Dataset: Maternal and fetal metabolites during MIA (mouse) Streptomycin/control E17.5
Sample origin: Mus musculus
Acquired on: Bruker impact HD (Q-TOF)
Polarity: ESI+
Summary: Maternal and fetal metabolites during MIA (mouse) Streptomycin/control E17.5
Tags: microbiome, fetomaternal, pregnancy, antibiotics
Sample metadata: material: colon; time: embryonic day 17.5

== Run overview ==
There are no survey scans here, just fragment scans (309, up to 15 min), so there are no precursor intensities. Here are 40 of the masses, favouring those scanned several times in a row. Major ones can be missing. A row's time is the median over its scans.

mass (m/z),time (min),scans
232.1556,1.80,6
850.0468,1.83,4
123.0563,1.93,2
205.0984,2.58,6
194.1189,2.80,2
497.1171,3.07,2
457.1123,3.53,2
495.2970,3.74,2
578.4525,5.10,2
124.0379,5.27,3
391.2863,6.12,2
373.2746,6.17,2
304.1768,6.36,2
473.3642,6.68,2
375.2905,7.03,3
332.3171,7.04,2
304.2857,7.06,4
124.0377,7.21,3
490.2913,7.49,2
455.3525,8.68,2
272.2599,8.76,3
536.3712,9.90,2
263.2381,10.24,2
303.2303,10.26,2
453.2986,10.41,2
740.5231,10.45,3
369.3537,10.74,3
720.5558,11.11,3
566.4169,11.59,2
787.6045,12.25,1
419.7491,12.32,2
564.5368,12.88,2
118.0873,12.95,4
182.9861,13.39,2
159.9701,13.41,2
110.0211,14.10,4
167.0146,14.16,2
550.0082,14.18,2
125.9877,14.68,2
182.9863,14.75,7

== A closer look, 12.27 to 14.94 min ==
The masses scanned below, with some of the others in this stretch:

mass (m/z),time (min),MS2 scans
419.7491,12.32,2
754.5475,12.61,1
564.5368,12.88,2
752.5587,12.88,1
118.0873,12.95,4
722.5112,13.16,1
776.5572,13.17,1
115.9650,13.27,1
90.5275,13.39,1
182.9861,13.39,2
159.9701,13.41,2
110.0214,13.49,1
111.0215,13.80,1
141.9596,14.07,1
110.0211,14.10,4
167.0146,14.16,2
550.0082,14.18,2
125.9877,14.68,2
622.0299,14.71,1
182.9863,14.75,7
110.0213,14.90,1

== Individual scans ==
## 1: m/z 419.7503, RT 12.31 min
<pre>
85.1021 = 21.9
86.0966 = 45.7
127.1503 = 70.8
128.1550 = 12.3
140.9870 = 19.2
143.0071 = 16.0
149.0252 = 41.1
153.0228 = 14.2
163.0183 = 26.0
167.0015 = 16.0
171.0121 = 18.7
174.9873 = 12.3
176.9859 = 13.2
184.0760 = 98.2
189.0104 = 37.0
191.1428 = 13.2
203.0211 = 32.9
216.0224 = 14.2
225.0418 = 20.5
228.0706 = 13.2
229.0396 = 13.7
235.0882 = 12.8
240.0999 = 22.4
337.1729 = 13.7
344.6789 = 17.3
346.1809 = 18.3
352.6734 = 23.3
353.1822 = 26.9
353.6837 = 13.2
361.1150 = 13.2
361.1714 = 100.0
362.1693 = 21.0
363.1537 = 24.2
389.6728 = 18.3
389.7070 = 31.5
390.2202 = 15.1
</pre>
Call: Low-mass fragments fit 86.0966 C5H12N+, 85.1021 C6H13+.

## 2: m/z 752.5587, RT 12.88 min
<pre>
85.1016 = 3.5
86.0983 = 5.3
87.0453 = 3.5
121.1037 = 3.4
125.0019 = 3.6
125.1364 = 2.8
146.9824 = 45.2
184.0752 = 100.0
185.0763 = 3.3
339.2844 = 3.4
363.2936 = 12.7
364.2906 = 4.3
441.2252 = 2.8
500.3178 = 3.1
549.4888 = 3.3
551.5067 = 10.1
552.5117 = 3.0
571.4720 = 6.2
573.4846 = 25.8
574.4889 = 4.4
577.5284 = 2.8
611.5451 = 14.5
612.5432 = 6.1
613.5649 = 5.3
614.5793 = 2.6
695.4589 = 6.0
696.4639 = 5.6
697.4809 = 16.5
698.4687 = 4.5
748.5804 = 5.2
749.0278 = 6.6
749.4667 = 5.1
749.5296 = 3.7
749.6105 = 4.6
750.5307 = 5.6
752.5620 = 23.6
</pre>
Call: Composition C43H79NO7P+; not identified further. (p = 0.98).
Peaks:
  752.5620 = precursor
  611.5451 = C41H71O3+
  571.4720 = C37H63O4+
  551.5067 = C35H67O4+

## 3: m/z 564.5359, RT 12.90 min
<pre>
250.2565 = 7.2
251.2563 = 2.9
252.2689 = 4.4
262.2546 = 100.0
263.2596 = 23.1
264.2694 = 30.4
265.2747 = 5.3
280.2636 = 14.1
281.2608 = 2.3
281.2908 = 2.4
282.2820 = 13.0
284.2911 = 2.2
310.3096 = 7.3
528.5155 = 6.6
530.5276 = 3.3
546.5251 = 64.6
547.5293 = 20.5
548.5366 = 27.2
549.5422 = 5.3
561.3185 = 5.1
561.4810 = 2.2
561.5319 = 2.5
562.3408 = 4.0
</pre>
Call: Level 3: Cer 36:2;O2 | C36H69NO3 | [M+H]+.
Peaks:
  546.5251 = C36H68NO2+ (H2O lost)
  528.5155 = C36H66NO+ (2 H2O lost)
  310.3096 = C20H40NO+
  282.2820 = C18H36NO+
  280.2636 = C18H34NO+
  264.2694 = C18H34N+
  262.2546 = C18H32N+
  252.2689 = C17H34N+

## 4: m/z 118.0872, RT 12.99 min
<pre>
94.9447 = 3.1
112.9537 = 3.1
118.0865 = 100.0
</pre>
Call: Ion formula probably C5H12NO2+. A better scan would help confirm this.

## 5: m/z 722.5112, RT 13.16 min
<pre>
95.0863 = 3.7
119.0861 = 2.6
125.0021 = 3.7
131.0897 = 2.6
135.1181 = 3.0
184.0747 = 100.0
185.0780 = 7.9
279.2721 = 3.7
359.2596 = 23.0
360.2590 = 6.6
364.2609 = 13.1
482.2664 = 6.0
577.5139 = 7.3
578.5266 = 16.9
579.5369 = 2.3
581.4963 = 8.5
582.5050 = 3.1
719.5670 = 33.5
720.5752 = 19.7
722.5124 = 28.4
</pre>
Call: Composition C41H73NO7P+; not identified further. (p = 0.97).
Peaks:
  722.5124 = precursor
  581.4963 = C39H65O3+
  482.2664 = C25H41NO6P+
  364.2609 = C18H39NO4P+
  359.2596 = C23H35O3+

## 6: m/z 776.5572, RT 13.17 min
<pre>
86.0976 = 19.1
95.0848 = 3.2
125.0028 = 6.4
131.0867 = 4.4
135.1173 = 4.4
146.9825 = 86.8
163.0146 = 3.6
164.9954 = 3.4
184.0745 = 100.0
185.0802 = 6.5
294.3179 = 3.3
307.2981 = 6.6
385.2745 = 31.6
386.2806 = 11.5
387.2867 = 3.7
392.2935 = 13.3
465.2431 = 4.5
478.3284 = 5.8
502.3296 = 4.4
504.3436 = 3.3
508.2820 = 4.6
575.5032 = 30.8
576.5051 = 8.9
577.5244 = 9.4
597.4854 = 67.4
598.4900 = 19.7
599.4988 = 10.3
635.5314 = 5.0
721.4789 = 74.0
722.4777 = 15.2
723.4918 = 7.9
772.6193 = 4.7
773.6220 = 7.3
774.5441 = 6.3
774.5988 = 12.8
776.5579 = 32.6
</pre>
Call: Ion formula probably C45H79NO7P+.
Peaks:
  776.5579 = precursor
  575.5032 = C37H67O4+
  508.2820 = C27H43NO6P+
  502.3296 = C26H49NO6P+
  478.3284 = C24H49NO6P+
  465.2431 = C25H38O6P+
  307.2981 = C21H39O+
  184.0745 = C5H15NO4P+
  135.1173 = C10H15+
  131.0867 = C10H11+
  86.0976 = C5H12N+

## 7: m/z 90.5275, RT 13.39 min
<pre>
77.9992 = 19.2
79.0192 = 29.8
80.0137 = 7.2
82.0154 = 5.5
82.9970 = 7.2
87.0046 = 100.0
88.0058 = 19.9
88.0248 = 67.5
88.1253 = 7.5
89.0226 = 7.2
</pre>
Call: Not annotated.

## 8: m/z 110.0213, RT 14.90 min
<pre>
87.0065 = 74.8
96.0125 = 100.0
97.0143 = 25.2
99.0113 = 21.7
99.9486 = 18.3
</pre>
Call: Reads as inorganic or metal-containing ion. A better scan would help confirm this. (p = 0.90)

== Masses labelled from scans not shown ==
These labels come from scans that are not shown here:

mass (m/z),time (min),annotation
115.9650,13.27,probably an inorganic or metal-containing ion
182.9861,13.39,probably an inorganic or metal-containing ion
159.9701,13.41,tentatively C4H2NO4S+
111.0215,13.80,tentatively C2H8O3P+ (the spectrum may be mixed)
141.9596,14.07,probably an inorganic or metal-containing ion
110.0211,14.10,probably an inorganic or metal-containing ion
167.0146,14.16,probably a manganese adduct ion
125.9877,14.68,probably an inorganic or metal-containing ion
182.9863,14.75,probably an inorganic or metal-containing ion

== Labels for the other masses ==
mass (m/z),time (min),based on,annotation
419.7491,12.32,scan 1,no label
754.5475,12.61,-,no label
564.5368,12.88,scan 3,"Cer 36:2;O2, C36H69NO3 [M+H]+"
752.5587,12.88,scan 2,C43H79NO7P+
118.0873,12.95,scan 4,tentatively C5H12NO2+
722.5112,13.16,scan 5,C41H73NO7P+
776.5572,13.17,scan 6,tentatively C45H79NO7P+
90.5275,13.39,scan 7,no label
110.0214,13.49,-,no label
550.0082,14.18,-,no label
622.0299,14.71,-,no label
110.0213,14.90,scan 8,probably an inorganic or metal-containing ion